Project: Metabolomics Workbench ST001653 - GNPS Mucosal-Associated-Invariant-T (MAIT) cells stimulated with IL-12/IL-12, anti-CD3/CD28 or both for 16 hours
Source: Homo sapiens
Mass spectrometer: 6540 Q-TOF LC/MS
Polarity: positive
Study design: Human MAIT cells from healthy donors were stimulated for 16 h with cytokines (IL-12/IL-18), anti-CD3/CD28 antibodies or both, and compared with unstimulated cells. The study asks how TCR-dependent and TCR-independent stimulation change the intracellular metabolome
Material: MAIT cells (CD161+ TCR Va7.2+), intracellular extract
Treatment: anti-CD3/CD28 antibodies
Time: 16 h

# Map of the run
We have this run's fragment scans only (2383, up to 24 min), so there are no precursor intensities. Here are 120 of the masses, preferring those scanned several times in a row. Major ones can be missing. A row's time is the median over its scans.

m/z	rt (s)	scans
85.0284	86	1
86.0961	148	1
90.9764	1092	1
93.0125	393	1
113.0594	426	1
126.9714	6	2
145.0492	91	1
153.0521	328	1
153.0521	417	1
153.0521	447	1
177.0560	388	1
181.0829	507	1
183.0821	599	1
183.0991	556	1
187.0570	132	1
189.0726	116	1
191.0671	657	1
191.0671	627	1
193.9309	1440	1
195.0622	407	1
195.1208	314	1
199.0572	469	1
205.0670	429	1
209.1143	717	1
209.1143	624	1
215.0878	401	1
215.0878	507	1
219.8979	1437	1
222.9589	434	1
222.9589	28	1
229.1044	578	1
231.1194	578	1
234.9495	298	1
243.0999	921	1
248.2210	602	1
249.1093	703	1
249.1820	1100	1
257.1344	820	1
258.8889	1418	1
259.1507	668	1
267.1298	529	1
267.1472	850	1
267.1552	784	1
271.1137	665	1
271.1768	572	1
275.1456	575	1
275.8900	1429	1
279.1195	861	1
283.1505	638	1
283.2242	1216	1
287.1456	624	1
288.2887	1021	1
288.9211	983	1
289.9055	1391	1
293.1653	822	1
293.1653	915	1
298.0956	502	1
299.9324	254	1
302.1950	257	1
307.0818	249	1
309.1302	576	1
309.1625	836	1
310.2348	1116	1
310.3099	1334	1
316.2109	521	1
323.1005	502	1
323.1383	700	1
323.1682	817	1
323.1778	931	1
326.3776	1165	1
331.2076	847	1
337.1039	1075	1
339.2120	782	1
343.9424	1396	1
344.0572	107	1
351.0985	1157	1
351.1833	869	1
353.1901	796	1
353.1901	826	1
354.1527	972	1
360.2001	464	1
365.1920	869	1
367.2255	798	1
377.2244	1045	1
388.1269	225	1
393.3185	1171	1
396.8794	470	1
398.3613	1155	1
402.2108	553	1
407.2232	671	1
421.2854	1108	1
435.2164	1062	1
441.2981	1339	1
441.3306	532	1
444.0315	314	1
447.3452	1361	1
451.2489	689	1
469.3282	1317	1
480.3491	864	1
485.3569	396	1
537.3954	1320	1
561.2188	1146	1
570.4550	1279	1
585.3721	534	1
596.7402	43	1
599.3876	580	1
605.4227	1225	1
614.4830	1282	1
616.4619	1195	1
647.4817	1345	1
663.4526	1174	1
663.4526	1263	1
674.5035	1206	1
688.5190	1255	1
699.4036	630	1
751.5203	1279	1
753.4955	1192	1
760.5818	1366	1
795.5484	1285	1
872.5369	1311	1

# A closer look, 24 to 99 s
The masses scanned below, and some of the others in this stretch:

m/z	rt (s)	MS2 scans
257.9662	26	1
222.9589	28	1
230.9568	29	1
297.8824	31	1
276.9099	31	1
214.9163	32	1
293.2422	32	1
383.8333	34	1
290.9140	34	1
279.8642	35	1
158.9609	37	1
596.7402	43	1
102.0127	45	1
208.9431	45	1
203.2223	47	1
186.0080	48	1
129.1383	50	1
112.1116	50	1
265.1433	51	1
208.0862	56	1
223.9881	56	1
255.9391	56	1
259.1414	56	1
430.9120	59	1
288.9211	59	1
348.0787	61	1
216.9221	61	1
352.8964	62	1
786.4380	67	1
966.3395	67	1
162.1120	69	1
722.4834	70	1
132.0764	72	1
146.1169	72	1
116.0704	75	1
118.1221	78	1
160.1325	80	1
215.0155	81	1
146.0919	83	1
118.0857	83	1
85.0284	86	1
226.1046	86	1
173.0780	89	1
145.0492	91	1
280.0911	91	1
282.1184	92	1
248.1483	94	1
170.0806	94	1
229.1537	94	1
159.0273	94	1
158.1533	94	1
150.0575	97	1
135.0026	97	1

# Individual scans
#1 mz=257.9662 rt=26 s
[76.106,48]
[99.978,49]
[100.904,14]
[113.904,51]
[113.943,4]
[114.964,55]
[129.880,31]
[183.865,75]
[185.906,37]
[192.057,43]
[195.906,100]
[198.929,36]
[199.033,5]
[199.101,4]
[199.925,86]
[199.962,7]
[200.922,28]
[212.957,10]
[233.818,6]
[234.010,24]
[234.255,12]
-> Likely inorganic or metal-containing ion.

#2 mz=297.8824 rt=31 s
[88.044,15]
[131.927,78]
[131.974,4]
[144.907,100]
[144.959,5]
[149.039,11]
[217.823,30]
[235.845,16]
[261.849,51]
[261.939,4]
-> Likely inorganic or metal-containing ion.

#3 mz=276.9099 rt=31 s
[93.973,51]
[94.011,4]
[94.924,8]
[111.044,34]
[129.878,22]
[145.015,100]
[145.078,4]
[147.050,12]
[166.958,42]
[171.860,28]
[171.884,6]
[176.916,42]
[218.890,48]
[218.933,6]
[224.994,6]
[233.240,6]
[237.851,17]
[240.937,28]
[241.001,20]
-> Likely inorganic or metal-containing ion.

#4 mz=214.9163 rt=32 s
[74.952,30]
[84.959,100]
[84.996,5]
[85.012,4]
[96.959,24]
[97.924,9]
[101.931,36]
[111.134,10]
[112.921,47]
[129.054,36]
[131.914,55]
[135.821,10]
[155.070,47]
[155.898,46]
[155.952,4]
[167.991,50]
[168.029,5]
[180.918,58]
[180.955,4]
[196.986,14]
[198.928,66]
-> Likely inorganic or metal-containing ion.

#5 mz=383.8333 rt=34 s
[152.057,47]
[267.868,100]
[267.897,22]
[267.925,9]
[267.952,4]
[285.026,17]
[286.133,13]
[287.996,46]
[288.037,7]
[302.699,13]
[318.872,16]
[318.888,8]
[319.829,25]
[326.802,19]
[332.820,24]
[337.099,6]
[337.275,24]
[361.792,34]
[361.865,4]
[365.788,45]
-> Likely inorganic or metal-containing ion.

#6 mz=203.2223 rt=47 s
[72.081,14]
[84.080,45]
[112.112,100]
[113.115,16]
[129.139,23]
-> Neutral formula C10H26N4 ([M+H]+); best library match Spermine, SMILES NCCCNCCCCNCCCN. No standard was run, so an isomer is possible. Compound class: Organic nitrogen compounds > Organonitrogen compounds.
Peak formulas, by exact mass:
  72.081 C4H10N+
  84.080 C5H10N+
  129.139 C7H17N2+ (C3H10N2 lost)

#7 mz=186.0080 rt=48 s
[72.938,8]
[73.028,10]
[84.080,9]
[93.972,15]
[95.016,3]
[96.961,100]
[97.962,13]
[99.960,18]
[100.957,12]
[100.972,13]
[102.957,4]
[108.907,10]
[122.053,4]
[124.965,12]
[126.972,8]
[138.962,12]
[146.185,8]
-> No annotation.

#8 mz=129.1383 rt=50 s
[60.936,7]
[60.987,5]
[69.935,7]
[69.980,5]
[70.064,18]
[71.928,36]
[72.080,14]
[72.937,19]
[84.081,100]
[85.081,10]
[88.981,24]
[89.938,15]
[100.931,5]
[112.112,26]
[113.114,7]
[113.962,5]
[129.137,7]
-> The ion is C7H17N2+. Likely class: Organonitrogen compounds. Possibly formed in the source.
Peak formulas, by exact mass:
  72.080 C4H10N+ (C3H7N lost)
  84.081 C5H10N+ (C2H7N lost)
  112.112 C7H14N+ (NH3 lost)
  129.137 precursor

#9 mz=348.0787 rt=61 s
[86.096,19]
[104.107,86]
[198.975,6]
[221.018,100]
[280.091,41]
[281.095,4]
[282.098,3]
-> Not annotated.

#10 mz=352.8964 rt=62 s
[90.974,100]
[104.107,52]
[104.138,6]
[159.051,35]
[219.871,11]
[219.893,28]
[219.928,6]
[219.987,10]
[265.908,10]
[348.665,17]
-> Likely inorganic or metal-containing ion.

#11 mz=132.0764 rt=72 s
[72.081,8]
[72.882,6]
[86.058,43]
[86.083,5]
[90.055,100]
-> Likely formula C4H9N3O2 ([M+H]+, ion C4H10N3O2+). Likely class: Carboxylic acids and derivatives.
Peak formulas, by exact mass:
  90.055 C3H8NO2+ (CH2N2 lost)
Structure candidates for C4H9N3O2 [M+H]+, most likely first:
  49% Creatine, CN(CC(=O)O)C(=N)N
  51% none of these

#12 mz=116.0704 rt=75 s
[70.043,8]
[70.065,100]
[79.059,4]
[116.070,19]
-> Likely formula C5H9NO2 ([M+H]+, ion C5H10NO2+). Likely class: Carboxylic acids and derivatives.
Peak formulas, by exact mass:
  70.065 C4H8N+ (CH2O2 lost)
  116.070 precursor
Structure candidates for C5H9NO2 [M+H]+, most likely first:
  37% Proline, O=C(O)C1CCCN1
  3% Allylglycine, C=CCC(N)C(=O)O
  60% none of these

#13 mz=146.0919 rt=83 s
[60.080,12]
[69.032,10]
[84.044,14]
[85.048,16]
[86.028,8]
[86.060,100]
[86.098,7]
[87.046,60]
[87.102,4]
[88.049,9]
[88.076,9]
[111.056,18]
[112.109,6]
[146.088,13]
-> [M+H]+ of C5H11N3O2; best candidate, uncertain: 4-guanidinobutanoic acid, NC(N)=NCCCC(=O)O. Likely class: Carboxylic acids and derivatives.
Peak formulas, by exact mass:
  60.080 C3H10N+ (C2H2N2O2 lost)
  84.044 C4H6NO+ (CH6N2O lost)
  86.060 C4H8NO+ (CH4N2O lost)
  88.076 C4H10NO+ (CH2N2O lost)
  111.056 C5H7N2O+ (H2O + NH3 lost)
Structure candidates for C5H11N3O2 [M+H]+, most likely first:
  56% 4-guanidinobutanoic acid, NC(N)=NCCCC(=O)O
  9% 4-(hydrazinylmethylideneamino)butanoic acid, NN=CNCCCC(=O)O
  35% none of these

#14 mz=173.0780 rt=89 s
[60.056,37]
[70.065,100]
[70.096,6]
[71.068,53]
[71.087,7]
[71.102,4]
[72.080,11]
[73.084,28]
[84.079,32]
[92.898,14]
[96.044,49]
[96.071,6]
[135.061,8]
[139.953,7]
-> Unassigned.

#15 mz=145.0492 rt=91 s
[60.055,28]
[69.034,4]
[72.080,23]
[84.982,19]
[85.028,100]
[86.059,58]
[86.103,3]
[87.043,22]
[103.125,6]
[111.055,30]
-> The ion is C6H9O4+. Much of the strong signal is not assigned to this ion.

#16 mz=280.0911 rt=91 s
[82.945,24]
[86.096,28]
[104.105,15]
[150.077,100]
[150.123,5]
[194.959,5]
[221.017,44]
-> The ion is C8H20NNaO6P+.

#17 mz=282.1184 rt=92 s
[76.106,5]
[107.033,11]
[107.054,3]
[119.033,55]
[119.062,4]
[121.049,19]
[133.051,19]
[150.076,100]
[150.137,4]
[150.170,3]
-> The ion is C11H16N5O4+. Likely class: Purine nucleosides.
Peak formulas, by exact mass:
  107.033 C3H7O4+
  119.033 C4H7O4+
  133.051 C6H5N4+
  150.076 C6H8N5+

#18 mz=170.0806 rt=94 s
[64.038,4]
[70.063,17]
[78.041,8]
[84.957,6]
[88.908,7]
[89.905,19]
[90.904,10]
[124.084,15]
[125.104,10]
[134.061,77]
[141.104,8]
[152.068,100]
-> The ion is C8H12NO3+. A better scan would help confirm this.

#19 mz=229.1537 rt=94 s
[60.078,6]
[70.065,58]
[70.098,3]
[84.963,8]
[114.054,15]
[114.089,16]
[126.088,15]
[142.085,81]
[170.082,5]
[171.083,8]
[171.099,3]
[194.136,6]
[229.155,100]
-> [M]+ of C11H21N2O3; best candidate, uncertain: Tmap, CC(C(=O)N1CCCC1C(=O)[O-])[N+](C)(C)C. Likely class: Carboxylic acids and derivatives. A better scan would help confirm this.
Peak formulas, by exact mass:
  70.065 C4H8N+
  114.054 C5H8NO2+
  142.085 C7H12NO2+ (C4H9NO lost)
  229.155 precursor
Structure candidates for C11H20N2O3 [M]+, most likely first:
  65% Tmap, CC(C(=O)N1CCCC1C(=O)[O-])[N+](C)(C)C
  35% none of these

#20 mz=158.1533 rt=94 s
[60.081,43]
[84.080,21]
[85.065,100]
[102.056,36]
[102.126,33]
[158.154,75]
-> Likely formula C9H19NO ([M+H]+, ion C9H20NO+).
Peak formulas, by exact mass:
  60.081 C3H10N+ (C6H10O lost)
  84.080 C5H10N+ (C4H10O lost)
  85.065 C5H9O+ (C4H11N lost)
  158.154 precursor
Structure candidates for C9H19NO [M+H]+, most likely first:
  20% 2,2,6,6-Tetramethyl-4-piperidinol, CC1(C)CC(O)CC(C)(C)N1
  5% 5-(butan-2-ylamino)pentan-2-one, CCC(C)NCCCC(C)=O
  3% 5-(butan-2-ylamino)pentanal, CCC(C)NCCCCC=O
  72% none of these

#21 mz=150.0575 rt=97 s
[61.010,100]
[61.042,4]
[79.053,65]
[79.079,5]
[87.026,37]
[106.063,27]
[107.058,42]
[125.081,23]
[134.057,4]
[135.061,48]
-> Best ion formula, uncertain: C5H12NO2S+. A better scan would help confirm this. Much of the strong signal is not assigned to this ion.

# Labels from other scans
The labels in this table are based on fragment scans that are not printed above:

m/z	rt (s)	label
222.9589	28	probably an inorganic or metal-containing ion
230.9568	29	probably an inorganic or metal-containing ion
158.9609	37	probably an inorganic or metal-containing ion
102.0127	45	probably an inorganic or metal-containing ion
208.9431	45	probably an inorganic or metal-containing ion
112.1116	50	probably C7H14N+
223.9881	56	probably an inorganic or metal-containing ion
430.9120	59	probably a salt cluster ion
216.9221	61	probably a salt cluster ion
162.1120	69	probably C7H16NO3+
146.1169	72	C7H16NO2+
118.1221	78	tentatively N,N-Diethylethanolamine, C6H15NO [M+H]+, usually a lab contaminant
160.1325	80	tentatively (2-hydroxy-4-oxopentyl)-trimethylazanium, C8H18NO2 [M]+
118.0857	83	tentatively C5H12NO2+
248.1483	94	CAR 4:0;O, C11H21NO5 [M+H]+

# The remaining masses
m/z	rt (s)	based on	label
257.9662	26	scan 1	probably an inorganic or metal-containing ion
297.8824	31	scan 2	probably an inorganic or metal-containing ion
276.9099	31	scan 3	probably an inorganic or metal-containing ion
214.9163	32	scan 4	probably an inorganic or metal-containing ion
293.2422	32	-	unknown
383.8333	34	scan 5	probably an inorganic or metal-containing ion
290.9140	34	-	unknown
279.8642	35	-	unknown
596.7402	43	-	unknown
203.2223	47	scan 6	putatively Spermine, C10H26N4 [M+H]+
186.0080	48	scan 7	unknown
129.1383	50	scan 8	C7H17N2+
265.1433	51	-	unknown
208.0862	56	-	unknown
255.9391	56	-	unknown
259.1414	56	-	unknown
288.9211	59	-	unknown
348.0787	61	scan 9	unknown
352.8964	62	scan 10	probably an inorganic or metal-containing ion
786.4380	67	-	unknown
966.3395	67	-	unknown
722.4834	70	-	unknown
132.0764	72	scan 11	probably C4H9N3O2 [M+H]+
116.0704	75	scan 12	probably C5H9NO2 [M+H]+
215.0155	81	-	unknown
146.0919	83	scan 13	tentatively 4-guanidinobutanoic acid, C5H11N3O2 [M+H]+
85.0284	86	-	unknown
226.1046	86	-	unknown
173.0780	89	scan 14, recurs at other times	unknown (perhaps background, or a peak's tail)
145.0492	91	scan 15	probably C6H9O4+ (the spectrum may be mixed)
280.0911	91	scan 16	probably C8H20NNaO6P+
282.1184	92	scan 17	C11H16N5O4+
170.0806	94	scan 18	probably C8H12NO3+
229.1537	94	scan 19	tentatively Tmap, C11H21N2O3 [M]+
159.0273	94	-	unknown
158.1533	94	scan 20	probably C9H19NO [M+H]+
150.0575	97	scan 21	tentatively C5H12NO2S+ (the spectrum may be mixed)
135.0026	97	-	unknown